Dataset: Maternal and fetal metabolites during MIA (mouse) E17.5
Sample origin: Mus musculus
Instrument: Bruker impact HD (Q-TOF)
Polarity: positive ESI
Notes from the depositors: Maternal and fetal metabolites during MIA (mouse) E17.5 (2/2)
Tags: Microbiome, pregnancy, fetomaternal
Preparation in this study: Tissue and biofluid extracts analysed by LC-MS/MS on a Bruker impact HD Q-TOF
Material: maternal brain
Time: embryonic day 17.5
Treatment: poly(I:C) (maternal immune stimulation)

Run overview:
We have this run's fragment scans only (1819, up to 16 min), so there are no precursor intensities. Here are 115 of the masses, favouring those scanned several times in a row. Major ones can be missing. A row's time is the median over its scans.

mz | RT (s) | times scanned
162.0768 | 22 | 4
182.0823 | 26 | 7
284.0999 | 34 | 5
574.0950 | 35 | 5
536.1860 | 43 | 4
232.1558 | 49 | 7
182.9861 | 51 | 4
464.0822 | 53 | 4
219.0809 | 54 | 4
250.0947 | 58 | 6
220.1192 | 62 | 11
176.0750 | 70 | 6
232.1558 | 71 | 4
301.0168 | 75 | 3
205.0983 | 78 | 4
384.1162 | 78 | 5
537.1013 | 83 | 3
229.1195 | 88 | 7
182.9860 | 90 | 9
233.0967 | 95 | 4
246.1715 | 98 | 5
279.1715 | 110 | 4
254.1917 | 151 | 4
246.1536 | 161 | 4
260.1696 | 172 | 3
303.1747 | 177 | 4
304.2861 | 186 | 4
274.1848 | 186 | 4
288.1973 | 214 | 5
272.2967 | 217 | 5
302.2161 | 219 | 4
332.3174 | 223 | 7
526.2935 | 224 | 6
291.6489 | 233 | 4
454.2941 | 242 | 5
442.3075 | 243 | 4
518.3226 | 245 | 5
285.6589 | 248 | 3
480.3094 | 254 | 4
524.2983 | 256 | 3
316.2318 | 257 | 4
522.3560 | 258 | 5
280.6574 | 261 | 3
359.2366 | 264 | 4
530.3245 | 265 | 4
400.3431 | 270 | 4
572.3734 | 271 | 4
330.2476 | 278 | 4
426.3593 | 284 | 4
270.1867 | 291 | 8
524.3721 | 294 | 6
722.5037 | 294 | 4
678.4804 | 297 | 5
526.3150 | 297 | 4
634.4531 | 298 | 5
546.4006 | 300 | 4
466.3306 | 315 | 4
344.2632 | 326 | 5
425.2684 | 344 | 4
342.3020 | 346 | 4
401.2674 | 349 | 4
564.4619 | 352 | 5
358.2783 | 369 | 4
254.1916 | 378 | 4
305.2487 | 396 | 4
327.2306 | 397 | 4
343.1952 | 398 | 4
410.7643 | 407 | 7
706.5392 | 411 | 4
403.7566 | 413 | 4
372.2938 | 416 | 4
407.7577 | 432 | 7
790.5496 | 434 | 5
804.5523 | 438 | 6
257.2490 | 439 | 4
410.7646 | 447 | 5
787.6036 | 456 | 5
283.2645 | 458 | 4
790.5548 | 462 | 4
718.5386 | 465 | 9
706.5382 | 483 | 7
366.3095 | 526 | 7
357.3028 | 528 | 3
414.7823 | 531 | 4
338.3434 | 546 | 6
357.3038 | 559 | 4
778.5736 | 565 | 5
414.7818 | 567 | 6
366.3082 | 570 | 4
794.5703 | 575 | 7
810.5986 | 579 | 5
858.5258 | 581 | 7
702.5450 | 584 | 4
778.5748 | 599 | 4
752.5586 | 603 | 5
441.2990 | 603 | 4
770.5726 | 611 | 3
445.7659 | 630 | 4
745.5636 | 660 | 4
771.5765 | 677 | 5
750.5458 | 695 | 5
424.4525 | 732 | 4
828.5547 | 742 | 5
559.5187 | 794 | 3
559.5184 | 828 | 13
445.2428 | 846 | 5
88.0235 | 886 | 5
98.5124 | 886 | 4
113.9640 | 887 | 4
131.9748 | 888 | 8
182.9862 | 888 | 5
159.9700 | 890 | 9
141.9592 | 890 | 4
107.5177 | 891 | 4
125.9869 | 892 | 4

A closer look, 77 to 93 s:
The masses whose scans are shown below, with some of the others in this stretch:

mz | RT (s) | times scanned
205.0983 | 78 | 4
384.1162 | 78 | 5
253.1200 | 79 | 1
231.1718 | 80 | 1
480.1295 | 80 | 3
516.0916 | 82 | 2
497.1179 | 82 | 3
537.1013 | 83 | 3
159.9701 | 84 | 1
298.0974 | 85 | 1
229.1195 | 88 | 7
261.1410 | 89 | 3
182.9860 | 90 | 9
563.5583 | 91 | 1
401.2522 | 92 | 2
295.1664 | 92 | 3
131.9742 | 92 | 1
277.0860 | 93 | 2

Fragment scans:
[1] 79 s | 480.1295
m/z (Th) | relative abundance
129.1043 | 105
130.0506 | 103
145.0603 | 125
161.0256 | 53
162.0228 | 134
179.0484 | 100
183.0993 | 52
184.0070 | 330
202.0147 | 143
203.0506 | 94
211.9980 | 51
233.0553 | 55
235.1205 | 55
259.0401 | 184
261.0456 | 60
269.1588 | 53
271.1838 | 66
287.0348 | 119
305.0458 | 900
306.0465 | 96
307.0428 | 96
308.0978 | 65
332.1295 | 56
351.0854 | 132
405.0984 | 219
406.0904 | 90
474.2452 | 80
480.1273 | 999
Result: C17H26N3O11S+; most likely C17H25N3O11S as [M+H]+. No structure assigned. Likely class: Carboxylic acids and derivatives.
Peak assignments: 480.1273 precursor; 406.0904 C14H20N3O9S+ (loss of C3H6O2); 405.0984 C15H21N2O9S+ (loss of C2H5NO2); 351.0854 C12H19N2O8S+; 308.0978 C11H18NO9+; 233.0553 C11H9N2O4+; 184.0070 C7H6NO3S+; 162.0228 C5H8NO3S+; 145.0603 C5H9N2O3+; 130.0506 C5H8NO3+

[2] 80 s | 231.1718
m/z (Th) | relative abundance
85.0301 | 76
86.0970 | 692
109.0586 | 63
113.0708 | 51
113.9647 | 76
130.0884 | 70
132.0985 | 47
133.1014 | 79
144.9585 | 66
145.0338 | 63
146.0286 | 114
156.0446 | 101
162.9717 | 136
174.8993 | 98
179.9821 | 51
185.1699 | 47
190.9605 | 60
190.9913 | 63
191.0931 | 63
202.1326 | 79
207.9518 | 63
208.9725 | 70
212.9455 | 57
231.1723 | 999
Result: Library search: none. Candidate ion formulas, none certain: C11H23N2O3+, score 0.16. Low-mass fragments fit 113.0708 C5H9N2O+, 86.0970 C5H12N+. Commonly read as 86.0970 (leucine or isoleucine immonium), though other structures fit.

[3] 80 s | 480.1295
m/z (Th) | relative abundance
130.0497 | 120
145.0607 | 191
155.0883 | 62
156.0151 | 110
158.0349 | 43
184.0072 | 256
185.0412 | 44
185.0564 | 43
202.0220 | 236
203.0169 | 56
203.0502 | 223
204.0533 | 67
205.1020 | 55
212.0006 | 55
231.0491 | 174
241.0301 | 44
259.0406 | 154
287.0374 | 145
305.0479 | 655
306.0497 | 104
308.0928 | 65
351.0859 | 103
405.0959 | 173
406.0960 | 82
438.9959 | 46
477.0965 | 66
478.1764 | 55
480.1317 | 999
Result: C17H26N3O11S+; most likely C17H25N3O11S as [M+H]+. No structure assigned. Likely class: Carboxylic acids and derivatives.
Peak assignments: 480.1317 precursor; 405.0959 C15H21N2O9S+ (loss of C2H5NO2); 351.0859 C12H19N2O8S+; 305.0479 C15H13O5S+; 212.0006 C8H6NO4S+; 203.0169 C11H7O2S+; 202.0220 C6H6N2O6+•; 185.0564 C7H9N2O4+; 184.0072 C7H6NO3S+; 155.0883 C9H15S+; 145.0607 C5H9N2O3+; 130.0497 C5H8NO3+

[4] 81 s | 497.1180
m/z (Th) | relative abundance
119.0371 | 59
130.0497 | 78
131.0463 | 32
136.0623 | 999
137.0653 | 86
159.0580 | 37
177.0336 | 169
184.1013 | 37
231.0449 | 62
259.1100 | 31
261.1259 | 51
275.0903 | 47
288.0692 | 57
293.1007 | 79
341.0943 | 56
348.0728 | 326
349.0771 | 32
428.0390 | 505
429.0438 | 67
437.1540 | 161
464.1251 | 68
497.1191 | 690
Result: Best ion formula, uncertain: C18H22N6O9P+. A better scan would help confirm this.
Peak assignments: 497.1191 precursor; 130.0497 C5H8NO3+
Structure candidates for C18H21N6O9P [M+H]+, most likely first: 2-Amino-3-hydroxy-4-methylbenzoyl-AMP, Cc1ccc(C(=O)OP(=O)(O)OCC2OC(n3cnc4c(N)ncnc43)C(O)C2O)c(N)c1O (0.27); Cc1ncc(COP(=O)(O)OC2C(CO)OC(n3cnc4c(N)ncnc43)C2O)c(C=O)c1O (0.04); none of these (0.69)

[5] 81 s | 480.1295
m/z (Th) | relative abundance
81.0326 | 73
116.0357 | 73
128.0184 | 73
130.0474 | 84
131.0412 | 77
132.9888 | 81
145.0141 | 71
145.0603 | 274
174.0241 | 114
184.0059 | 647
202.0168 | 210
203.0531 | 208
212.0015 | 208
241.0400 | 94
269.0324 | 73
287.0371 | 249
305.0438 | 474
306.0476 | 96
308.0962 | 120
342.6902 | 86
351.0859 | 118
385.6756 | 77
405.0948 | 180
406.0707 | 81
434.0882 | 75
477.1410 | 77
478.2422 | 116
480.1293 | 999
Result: C17H26N3O11S+; most likely C17H25N3O11S as [M+H]+. No structure assigned. Likely class: Carboxylic acids and derivatives. A better scan would help confirm this.
Peak assignments: 480.1293 precursor; 434.0882 C15H20N3O10S+ (loss of C2H6O); 405.0948 C15H21N2O9S+ (loss of C2H5NO2); 351.0859 C12H19N2O8S+; 305.0438 C10H13N2O7S+; 269.0324 C8H13O8S+; 212.0015 C8H6NO4S+; 203.0531 C12H11OS+; 202.0168 C7H8NO4S+; 184.0059 C7H6NO3S+; 174.0241 C2H8NO8+; 145.0603 C5H9N2O3+; 145.0141 C5H5O5+; 132.9888 C2HN2O5+; 128.0184 CH6NO6+; 81.0326 C5H5O+

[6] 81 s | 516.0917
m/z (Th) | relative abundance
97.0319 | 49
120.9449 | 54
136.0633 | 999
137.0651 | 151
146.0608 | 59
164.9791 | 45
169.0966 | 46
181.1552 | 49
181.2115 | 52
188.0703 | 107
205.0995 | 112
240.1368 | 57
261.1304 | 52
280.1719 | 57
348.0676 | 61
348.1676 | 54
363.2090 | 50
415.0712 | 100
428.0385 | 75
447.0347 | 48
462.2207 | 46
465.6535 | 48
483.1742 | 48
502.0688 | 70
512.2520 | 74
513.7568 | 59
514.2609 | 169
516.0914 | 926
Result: Best ion formula, uncertain: C14H24N5O12P2+.
Peak assignments: 516.0914 precursor; 428.0385 C10H16N5O10P2+ (loss of C4H8O2); 205.0995 C9H18O3P+; 169.0966 C8H13N2O2+
Structure candidates for C14H23N5O12P2 [M+H]+, most likely first: COC(CO)COP(=O)(O)OP(=O)(O)OCC1OC(n2cnc3c(N)ncnc32)C(O)C1O (0.38); CC(O)C(O)COP(=O)(O)OP(=O)(O)OCC1OC(n2cnc3c(N)ncnc32)C(O)C1O (0.13); none of these (0.49)

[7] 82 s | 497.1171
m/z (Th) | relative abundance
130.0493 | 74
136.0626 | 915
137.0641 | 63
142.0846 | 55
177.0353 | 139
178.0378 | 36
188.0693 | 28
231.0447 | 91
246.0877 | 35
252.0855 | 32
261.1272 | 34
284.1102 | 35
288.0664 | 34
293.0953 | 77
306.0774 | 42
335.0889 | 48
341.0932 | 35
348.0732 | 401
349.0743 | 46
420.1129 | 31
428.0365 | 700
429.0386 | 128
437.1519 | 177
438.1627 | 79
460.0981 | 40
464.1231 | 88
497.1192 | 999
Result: Best ion formula, uncertain: C18H22N6O9P+. A better scan would help confirm this.
Peak assignments: 497.1192 precursor; 130.0493 C5H8NO3+
Structure candidates for C18H21N6O9P [M+H]+, most likely first: 2-Amino-3-hydroxy-4-methylbenzoyl-AMP, Cc1ccc(C(=O)OP(=O)(O)OCC2OC(n3cnc4c(N)ncnc43)C(O)C2O)c(N)c1O (0.27); Cc1ncc(COP(=O)(O)OC2C(CO)OC(n3cnc4c(N)ncnc43)C2O)c(C=O)c1O (0.04); none of these (0.69)

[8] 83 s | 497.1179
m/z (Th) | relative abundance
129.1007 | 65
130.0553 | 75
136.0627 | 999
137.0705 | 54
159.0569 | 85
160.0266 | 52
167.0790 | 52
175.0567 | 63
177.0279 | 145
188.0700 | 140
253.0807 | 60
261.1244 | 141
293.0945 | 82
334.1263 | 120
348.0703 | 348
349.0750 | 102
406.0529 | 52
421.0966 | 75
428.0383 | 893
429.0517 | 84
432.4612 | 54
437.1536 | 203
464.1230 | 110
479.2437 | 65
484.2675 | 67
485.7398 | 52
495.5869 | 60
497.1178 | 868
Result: C18H22N6O9P+; most likely C18H21N6O9P as [M+H]+. No structure assigned. Likely class: Purine nucleotides.
Peak assignments: 497.1178 precursor; 406.0529 C15H13N5O7P+ (loss of C3H9NO2)
Structure candidates for C18H21N6O9P [M+H]+, most likely first: 2-Amino-3-hydroxy-4-methylbenzoyl-AMP, Cc1ccc(C(=O)OP(=O)(O)OCC2OC(n3cnc4c(N)ncnc43)C(O)C2O)c(N)c1O (0.43); Cc1ncc(COP(=O)(O)OC2C(CO)OC(n3cnc4c(N)ncnc43)C2O)c(C=O)c1O (0.06); none of these (0.51)

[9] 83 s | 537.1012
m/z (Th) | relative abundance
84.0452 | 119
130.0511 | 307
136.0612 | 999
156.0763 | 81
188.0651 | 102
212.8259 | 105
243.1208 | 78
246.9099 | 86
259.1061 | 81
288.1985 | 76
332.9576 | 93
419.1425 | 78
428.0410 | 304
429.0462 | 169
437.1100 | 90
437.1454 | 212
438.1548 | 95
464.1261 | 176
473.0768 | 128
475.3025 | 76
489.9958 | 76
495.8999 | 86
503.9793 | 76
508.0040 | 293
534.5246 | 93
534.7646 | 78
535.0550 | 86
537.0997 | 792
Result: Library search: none. Formula: undetermined. Low-mass fragments fit 156.0763 C6H10N3O2+, 84.0452 C4H6NO+.

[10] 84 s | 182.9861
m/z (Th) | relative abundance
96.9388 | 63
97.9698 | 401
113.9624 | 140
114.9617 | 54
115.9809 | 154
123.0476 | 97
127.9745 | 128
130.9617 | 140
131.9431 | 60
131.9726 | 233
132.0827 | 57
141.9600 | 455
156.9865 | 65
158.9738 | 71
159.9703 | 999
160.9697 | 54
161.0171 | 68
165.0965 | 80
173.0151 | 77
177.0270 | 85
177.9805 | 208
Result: Reads as inorganic or metal-containing ion.

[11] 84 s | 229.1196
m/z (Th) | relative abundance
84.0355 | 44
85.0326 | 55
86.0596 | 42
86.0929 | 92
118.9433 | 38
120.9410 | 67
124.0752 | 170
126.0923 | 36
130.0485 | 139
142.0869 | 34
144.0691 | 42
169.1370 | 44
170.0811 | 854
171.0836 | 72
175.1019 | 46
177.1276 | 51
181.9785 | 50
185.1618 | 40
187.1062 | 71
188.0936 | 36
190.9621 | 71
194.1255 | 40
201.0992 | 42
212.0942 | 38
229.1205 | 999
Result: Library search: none. Candidate ion formulas, none certain: C10H17N2O4+, score 0.16.

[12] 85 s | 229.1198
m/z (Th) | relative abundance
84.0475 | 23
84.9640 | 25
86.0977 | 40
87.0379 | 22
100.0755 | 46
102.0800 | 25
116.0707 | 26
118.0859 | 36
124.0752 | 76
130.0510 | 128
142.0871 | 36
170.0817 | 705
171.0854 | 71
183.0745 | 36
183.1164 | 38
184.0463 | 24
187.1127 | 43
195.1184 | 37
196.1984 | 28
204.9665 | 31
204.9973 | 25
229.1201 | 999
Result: C10H17N2O4+; most likely C10H16N2O4 as [M+H]+. No structure assigned. A better scan would help confirm this.
Peak assignments: 229.1201 precursor; 170.0817 C8H12NO3+ (loss of C2H5NO); 142.0871 C7H12NO2+ (loss of C3H5NO2); 130.0510 C5H8NO3+ (loss of C5H9NO); 124.0752 C7H10NO+; 118.0859 C5H12NO2+; 100.0755 C5H10NO+

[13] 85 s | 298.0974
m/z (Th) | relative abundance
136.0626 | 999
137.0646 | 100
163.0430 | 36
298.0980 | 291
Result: 5'-methylthioadenosine, CSCC1OC(n2cnc3c(N)ncnc32)C(O)C1O or a close isomer (C11H15N5O3S, [M+H]+). Likely class: 5'-deoxyribonucleosides.
Peak assignments: 298.0980 precursor; 136.0626 C5H6N5+
Structure candidates for C11H15N5O3S [M+H]+, most likely first: 5'-methylthioadenosine, CSCC1OC(n2cnc3c(N)ncnc32)C(O)C1O (0.47); none of these (0.53)

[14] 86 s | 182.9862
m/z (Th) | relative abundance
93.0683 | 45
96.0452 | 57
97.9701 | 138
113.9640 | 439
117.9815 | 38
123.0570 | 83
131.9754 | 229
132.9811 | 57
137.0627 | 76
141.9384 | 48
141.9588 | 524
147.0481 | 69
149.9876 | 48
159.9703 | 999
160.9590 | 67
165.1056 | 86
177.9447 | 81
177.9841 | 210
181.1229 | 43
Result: Reads as inorganic or metal-containing ion.

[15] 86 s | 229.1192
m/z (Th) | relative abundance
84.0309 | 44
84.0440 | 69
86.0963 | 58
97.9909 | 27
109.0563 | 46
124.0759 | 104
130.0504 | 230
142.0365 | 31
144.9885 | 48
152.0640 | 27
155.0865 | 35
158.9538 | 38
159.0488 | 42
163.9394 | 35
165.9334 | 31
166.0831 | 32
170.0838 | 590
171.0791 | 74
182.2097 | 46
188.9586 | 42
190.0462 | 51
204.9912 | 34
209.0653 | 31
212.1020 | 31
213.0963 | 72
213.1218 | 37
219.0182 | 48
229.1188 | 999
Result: Ion formula C10H17N2O4+; adduct and structure open. A better scan would help confirm this.

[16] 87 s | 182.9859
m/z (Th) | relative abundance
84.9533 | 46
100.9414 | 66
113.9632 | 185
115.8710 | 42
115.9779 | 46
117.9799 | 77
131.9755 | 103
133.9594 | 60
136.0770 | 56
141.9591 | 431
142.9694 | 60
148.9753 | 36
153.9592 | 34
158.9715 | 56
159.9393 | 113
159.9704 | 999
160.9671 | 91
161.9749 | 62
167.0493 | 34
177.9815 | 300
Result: Reads as inorganic or metal-containing ion.

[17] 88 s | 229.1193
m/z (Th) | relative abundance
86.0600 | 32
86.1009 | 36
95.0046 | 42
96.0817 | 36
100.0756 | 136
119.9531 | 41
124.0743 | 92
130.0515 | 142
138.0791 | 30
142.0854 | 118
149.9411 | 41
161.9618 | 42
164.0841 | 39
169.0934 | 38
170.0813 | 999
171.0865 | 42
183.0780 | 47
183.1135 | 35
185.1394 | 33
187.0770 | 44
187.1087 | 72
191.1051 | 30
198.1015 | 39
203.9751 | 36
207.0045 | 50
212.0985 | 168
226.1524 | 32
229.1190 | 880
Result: C10H17N2O4+; most likely C10H16N2O4 as [M+H]+. No structure assigned.
Peak assignments: 229.1190 precursor; 187.1087 C8H15N2O3+ (loss of C2H2O); 170.0813 C8H12NO3+ (loss of C2H5NO); 142.0854 C7H12NO2+ (loss of C3H5NO2); 130.0515 C8H6N2+•; 100.0756 C5H10NO+

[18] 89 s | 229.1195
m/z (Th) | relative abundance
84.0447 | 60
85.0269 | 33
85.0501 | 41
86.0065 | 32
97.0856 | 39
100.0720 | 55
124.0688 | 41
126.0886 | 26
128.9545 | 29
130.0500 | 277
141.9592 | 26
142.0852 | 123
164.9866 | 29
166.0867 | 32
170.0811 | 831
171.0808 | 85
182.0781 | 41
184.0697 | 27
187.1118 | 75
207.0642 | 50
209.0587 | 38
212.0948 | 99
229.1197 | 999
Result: Best ion formula, uncertain: C10H17N2O4+. A better scan would help confirm this.
Peak assignments: 229.1197 precursor; 170.0811 C8H12NO3+ (loss of C2H5NO); 142.0852 C7H12NO2+ (loss of C3H5NO2); 130.0500 C5H8NO3+ (loss of C5H9NO); 84.0447 C4H6NO+

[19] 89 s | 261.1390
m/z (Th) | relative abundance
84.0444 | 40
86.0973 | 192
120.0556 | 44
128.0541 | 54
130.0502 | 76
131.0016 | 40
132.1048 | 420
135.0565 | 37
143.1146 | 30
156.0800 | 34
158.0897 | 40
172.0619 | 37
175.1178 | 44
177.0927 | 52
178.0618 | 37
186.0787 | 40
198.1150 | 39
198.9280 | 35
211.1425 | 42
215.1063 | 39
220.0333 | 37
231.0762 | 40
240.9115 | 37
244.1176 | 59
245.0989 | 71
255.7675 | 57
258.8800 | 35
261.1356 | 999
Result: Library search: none. Formula: undetermined. Low-mass fragments fit 86.0973 C5H12N+, 84.0444 C4H6NO+. Commonly read as 86.0973 (leucine or isoleucine immonium), though other structures fit.

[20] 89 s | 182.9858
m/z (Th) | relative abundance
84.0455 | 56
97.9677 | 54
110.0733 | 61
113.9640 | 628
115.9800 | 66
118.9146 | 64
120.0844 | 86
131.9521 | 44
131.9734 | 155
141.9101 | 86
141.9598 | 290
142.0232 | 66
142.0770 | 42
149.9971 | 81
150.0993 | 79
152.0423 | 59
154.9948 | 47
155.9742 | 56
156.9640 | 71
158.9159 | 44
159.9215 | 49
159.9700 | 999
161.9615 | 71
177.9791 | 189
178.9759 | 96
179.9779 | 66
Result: Reads as inorganic or metal-containing ion.

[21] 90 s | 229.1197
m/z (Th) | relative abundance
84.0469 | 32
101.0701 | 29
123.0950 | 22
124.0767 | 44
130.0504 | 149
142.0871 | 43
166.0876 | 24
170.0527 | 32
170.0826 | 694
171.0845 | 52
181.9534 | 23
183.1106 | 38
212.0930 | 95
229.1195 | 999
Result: C10H17N2O4+; most likely C10H16N2O4 as [M+H]+. No structure assigned.

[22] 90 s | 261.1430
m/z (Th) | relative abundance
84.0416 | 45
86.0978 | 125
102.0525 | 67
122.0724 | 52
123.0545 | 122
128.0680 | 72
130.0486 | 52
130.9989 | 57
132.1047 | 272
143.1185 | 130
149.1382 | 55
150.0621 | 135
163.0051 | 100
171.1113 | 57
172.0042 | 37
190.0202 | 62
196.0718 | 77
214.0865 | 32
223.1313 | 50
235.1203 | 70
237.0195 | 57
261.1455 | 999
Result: Best ion formula, uncertain: C11H21N2O5+. A better scan would help confirm this.

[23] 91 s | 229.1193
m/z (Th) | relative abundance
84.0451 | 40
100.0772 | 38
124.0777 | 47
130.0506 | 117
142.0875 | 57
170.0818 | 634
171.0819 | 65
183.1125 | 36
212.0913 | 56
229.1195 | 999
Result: Ion formula C10H17N2O4+; adduct and structure open. Likely class: Carboxylic acids and derivatives.
Peak assignments: 229.1195 precursor; 212.0913 C10H14NO4+ (loss of NH3); 183.1125 C9H15N2O2+ (loss of CH2O2); 170.0818 C8H12NO3+ (loss of C2H5NO); 130.0506 C5H8NO3+ (loss of C5H9NO); 84.0451 C4H6NO+

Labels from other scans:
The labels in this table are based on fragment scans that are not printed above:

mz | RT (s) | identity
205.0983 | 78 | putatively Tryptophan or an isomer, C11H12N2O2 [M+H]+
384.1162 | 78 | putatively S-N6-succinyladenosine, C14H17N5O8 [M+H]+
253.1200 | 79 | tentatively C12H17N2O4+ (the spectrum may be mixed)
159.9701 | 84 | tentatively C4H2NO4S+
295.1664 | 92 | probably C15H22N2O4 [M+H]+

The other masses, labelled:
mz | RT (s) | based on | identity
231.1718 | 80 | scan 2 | unlabelled
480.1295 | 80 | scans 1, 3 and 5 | probably C17H25N3O11S [M+H]+
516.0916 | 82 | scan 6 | tentatively C14H24N5O12P2+
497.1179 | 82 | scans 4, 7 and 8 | probably C18H21N6O9P [M+H]+
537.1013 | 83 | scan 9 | unlabelled
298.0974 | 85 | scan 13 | 5'-methylthioadenosine or an isomer, C11H15N5O3S [M+H]+
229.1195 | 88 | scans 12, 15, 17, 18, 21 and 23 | probably C10H16N2O4 [M+H]+
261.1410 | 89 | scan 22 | tentatively C11H21N2O5+
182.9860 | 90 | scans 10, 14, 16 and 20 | probably an inorganic or metal-containing ion
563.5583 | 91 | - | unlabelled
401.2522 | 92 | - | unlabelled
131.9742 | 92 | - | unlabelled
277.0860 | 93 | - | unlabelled